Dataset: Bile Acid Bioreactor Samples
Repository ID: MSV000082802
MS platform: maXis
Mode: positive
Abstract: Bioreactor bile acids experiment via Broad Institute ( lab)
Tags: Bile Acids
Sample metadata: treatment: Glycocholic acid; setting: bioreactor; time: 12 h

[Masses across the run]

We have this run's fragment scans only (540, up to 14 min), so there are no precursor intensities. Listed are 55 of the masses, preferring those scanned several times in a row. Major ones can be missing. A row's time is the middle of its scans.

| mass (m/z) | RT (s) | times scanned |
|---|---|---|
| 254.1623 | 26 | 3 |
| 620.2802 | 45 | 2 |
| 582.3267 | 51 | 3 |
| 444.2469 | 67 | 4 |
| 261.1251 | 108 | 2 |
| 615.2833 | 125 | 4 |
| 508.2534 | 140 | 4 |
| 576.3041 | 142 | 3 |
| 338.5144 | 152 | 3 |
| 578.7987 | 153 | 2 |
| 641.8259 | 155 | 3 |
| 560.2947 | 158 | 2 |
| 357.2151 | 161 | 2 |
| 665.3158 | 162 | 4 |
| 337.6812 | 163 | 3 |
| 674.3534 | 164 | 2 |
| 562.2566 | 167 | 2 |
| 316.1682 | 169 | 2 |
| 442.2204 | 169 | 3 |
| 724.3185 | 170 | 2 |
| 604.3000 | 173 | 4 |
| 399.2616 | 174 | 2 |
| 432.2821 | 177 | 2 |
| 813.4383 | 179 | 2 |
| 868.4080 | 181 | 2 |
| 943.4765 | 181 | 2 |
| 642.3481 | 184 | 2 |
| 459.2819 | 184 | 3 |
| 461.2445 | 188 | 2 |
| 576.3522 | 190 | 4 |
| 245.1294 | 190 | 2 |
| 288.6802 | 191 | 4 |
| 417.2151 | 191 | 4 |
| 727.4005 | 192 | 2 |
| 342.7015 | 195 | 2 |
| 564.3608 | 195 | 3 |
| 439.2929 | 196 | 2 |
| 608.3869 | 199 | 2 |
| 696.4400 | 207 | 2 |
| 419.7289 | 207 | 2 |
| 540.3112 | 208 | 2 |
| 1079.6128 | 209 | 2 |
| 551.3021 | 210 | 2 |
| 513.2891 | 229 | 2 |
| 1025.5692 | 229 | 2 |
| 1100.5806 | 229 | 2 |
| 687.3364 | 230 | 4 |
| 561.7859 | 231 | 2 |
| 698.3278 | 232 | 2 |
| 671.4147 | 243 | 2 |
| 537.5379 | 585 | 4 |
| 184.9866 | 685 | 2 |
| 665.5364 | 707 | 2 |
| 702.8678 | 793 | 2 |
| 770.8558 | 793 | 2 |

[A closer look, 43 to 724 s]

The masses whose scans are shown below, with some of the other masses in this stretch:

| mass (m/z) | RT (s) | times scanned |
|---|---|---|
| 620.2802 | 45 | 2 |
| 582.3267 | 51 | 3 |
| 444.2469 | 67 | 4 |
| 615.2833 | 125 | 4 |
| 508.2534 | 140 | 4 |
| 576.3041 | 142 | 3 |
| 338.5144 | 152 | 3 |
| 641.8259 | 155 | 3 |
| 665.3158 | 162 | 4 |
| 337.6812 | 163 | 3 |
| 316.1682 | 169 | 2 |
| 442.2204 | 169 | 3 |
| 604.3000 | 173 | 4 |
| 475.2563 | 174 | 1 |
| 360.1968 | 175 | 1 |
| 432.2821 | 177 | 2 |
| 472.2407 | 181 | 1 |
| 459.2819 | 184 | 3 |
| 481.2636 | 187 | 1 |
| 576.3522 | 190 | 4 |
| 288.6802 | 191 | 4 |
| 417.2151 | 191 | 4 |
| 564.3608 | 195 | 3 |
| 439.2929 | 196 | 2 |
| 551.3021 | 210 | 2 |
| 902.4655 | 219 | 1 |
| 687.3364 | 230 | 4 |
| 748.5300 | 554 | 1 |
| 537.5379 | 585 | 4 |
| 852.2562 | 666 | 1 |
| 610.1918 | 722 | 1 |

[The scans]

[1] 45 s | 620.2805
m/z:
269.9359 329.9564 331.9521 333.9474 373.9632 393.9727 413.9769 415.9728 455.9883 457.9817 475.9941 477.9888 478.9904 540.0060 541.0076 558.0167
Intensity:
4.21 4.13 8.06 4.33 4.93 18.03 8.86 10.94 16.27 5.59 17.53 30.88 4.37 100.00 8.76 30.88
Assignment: Ion formula probably C26H43KN7O8+. Another ion of the same compound would help confirm this. Much of the strong signal is not assigned to this ion.

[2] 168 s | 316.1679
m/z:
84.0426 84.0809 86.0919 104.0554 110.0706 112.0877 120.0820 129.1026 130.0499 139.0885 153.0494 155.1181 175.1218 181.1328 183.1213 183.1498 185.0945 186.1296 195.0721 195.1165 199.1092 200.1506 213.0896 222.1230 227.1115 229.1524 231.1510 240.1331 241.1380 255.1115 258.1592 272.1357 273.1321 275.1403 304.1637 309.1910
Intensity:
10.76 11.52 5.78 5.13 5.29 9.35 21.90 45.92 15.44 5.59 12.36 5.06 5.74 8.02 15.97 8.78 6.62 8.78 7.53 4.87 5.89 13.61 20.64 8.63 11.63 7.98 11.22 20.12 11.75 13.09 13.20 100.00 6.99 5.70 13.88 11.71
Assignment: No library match. Formula: undetermined. Losses from the precursor: C2H5NO2 to 241.1380. Fragments with one fitting formula: 84.0809 C5H10N+.

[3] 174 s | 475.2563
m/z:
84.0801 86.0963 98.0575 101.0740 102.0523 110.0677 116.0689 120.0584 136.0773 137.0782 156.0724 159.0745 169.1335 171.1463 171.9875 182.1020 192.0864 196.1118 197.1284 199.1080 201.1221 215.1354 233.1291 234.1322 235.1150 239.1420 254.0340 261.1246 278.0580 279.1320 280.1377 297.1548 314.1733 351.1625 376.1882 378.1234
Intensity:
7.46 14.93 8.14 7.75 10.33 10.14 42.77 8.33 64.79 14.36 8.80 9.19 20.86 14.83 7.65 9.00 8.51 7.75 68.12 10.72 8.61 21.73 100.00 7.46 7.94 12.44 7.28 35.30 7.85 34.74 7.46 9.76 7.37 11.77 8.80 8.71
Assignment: Ion C24H35N4O6+, likely [M+H]+ of C24H34N4O6; structure open. This scan alone may not settle the call.
Ranked candidates for C24H34N4O6 [M+H]+:
- CC(C)C(N)C(=O)N1CCCC1C(=O)NC(Cc1ccc(O)cc1)C(=O)N1CCCC1C(=O)O (in silico): 15%
- other: 85%
Peak formulas, by exact mass:
- m/z 84.0801 C5H10N+
- m/z 86.0963 C5H12N+
- m/z 136.0773 C8H10NO+
- m/z 159.0745 C6H11N2O3+
- m/z 169.1335 C9H17N2O+
- m/z 182.1020 C6H16NO5+
- m/z 192.0864 C7H14NO5+
- m/z 196.1118 C14H14N+
- m/z 197.1284 C10H17N2O2+
- m/z 199.1080 C9H15N2O3+
- m/z 201.1221 C9H17N2O3+
- m/z 233.1291 C13H17N2O2+
- m/z 235.1150 C10H19O6+
- m/z 239.1420 C17H19O+
- m/z 297.1548 C13H21N4O4+ (loss of C11H14O2)
- m/z 376.1882 C19H26N3O5+ (loss of C5H9NO)

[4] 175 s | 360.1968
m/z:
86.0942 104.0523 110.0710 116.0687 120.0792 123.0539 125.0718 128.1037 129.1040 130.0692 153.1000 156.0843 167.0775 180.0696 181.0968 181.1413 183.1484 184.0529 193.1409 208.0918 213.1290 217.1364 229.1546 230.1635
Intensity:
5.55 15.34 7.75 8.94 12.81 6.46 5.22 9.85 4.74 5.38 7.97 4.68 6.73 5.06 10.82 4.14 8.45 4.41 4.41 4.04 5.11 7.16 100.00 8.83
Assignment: Ion formula probably C16H30N3O4S+.
Ranked candidates for C16H29N3O4S [M+H]+:
- Met-Pro-Ile, CCC(C)C(NC(=O)C1CCCN1C(=O)C(N)CCSC)C(=O)O: 22%
- CSCCC(N)C(=O)N1CCC(C(=O)NC(C(=O)O)C(C)C)CC1: 16%
- Met-Pro-Leu, CSCCC(N)C(=O)N1CCCC1C(=O)NC(CC(C)C)C(=O)O: 6%
- Met-Ile-Pro, CCC(C)C(NC(=O)C(N)CCSC)C(=O)N1CCCC1C(=O)O: 4%
- other: 52%
Peak formulas, by exact mass:
- m/z 104.0523 C4H10NS+
- m/z 110.0710 C5H8N3+
- m/z 116.0687 C5H10NO2+
- m/z 120.0792 C8H10N+
- m/z 123.0539 C6H7N2O+
- m/z 125.0718 C6H9N2O+
- m/z 129.1040 C6H13N2O+
- m/z 130.0692 C6H12NS+
- m/z 156.0843 C8H14NS+
- m/z 180.0696 C6H14NO3S+ (loss of C10H16N2O)
- m/z 181.0968 C9H13N2O2+ (loss of C7H17NO2S)
- m/z 183.1484 C10H19N2O+ (loss of C6H11NO3S)
- m/z 184.0529 C7H10N3OS+ (loss of C9H20O3)
- m/z 217.1364 C10H21N2OS+ (loss of C6H9NO3)
- m/z 229.1546 C11H21N2O3+ (loss of C5H9NOS)
- m/z 230.1635 C14H20N3+

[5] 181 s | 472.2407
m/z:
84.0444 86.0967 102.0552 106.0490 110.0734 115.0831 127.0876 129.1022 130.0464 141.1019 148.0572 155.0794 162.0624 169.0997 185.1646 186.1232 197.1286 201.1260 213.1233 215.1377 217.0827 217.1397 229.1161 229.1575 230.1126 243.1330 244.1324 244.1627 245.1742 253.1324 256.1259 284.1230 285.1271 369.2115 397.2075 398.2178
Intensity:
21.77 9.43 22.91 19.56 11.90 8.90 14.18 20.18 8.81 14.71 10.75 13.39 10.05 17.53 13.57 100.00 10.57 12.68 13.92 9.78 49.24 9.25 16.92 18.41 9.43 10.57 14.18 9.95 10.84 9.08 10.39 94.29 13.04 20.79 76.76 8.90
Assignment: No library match. Formula: undetermined. Losses from the precursor: C2H5NO2 to 397.2075. Fragments with one fitting formula: 106.0490 C3H8NO3+, 102.0552 C4H8NO2+, 86.0967 C5H12N+.

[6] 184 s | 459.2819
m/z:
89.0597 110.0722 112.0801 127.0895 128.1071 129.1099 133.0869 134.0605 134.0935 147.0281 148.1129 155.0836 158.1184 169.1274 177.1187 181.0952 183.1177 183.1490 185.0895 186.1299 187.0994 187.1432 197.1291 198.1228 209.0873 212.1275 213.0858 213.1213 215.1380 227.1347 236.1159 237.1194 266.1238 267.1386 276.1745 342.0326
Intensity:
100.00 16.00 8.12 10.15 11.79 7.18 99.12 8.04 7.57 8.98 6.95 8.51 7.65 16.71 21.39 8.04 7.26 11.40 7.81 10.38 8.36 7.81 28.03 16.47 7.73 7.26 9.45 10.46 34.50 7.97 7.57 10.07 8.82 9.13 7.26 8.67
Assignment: Likely decaethylene glycol, OCCOCCOCCOCCOCCOCCOCCOCCOCCOCCO (C20H42O11, [M+H]+). This scan alone may not settle the call.
Ranked candidates for C20H42O11 [M+H]+:
- decaethylene glycol, OCCOCCOCCOCCOCCOCCOCCOCCOCCOCCO: 77%
- other: 23%
Peak formulas, by exact mass:
- m/z 89.0597 C4H9O2+ from *CCOCCO
- m/z 133.0869 C6H13O3+ from *CCOCCOCCO
- m/z 147.0281 C5H7O5+
- m/z 155.0836 C12H11+
- m/z 183.1177 C14H15+

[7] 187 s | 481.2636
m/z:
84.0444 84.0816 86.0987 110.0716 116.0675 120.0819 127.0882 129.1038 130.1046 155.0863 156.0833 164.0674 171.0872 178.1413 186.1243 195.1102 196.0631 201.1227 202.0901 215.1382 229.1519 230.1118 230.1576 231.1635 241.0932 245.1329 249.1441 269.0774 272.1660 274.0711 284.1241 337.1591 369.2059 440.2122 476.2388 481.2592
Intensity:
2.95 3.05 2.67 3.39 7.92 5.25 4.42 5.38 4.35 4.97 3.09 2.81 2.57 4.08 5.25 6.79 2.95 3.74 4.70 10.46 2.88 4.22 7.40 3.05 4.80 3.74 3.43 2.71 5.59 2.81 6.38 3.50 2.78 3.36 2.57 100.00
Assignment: Comes out with scan 6, and the two masses fit one molecule, C20H42O11, as [M+H]+ there and [M+Na]+ here. Without that clue: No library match. Formula: undetermined. Fragments with one fitting formula: 129.1038 C6H13N2O+, 127.0882 C6H11N2O+, 84.0816 C5H10N+.

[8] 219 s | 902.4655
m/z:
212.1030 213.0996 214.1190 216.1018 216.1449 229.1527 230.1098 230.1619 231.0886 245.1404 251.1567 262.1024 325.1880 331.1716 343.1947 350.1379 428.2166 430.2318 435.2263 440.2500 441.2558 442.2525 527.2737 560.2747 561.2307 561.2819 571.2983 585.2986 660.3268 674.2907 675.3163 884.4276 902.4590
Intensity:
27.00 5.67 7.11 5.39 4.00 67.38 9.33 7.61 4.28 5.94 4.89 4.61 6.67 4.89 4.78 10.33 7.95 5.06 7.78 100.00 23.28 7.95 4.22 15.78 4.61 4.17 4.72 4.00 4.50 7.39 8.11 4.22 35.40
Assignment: Ion C42H64N9O13+, likely [M+H]+ of C42H63N9O13; structure open. This scan alone may not settle the call.
Ranked candidates for C42H63N9O13 [M+H]+:
- CCC(C)C(NC(=O)C1CCCN1C(=O)C(CC(N)=O)NC(=O)C1CCCN1C(=O)C(NC(=O)C(CC(=O)O)NC(=O)C(CO)NC(=O)C(N)Cc1ccccc1)C(C)CC)C(=O)O: 22%
- other: 78%
Peak formulas, by exact mass:
- m/z 212.1030 C9H14N3O3+
- m/z 214.1190 C9H16N3O3+
- m/z 216.1018 C13H14NO2+
- m/z 216.1449 C8H18N5O2+
- m/z 230.1619 C9H20N5O2+
- m/z 902.4590 precursor

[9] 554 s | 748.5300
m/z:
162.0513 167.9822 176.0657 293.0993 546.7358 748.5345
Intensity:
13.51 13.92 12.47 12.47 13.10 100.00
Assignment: Ion formula probably C38H76NaO12+. What was isolated is the M+1 isotope of that ion.

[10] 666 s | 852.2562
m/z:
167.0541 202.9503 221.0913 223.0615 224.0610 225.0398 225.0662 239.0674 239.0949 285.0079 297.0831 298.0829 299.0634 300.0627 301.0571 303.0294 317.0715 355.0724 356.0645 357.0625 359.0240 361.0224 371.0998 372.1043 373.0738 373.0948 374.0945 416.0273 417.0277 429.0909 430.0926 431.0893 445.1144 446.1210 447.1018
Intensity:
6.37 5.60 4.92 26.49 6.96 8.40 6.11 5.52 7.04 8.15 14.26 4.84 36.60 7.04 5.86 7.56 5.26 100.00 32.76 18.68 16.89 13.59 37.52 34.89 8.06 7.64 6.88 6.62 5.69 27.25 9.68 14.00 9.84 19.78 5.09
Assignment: Reads as siloxane background ion.

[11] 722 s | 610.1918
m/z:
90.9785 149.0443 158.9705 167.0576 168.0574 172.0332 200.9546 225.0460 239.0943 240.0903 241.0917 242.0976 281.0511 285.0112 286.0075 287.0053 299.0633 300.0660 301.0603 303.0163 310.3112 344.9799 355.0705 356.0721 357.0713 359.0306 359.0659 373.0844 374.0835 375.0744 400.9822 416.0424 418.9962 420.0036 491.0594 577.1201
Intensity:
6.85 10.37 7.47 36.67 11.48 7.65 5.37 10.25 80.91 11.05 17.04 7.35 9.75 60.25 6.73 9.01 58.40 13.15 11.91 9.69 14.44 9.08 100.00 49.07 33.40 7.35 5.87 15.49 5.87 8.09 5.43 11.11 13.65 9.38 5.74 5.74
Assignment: Reads as siloxane background ion.

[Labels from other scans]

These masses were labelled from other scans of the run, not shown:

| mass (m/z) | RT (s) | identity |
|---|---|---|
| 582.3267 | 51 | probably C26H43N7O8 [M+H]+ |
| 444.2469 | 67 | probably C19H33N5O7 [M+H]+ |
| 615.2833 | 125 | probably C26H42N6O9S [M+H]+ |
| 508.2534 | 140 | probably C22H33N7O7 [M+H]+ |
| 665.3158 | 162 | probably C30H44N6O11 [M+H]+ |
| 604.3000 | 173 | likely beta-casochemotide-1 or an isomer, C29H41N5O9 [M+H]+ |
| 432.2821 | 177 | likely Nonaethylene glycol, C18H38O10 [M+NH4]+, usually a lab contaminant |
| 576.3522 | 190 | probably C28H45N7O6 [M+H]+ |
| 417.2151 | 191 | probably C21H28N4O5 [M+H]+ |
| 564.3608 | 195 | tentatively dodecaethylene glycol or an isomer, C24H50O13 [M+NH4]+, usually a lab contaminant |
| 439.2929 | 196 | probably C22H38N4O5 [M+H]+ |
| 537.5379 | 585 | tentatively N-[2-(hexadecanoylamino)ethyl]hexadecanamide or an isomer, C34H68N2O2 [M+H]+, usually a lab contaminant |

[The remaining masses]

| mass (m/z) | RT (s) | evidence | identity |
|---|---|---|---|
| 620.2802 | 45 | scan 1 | tentatively C26H43KN7O8+ (the spectrum may be mixed) |
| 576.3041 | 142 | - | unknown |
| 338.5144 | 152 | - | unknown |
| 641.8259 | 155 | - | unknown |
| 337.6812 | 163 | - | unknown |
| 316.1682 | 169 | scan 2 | unknown |
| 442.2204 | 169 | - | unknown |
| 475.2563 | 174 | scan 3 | probably C24H34N4O6 [M+H]+ |
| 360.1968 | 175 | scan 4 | tentatively C16H30N3O4S+ |
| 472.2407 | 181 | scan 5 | unknown |
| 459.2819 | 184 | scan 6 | likely decaethylene glycol, C20H42O11 [M+H]+, usually a lab contaminant |
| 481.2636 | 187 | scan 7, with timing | probably [M+Na]+ of the molecule that gives 459.2819 (likely decaethylene glycol), usually a lab contaminant |
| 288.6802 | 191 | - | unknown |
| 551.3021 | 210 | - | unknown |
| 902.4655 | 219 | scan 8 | probably C42H63N9O13 [M+H]+ |
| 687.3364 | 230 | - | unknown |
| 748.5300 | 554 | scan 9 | perhaps an isotope peak of C38H76NaO12+ |
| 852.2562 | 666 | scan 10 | probably a siloxane background ion |
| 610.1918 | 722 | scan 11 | probably a siloxane background ion |

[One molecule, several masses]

- At 184 s, 2 masses probably come from one molecule, likely decaethylene glycol (C20H42O11), usually a lab contaminant: 459.2819 [M+H]+ and 481.2636 [M+Na]+.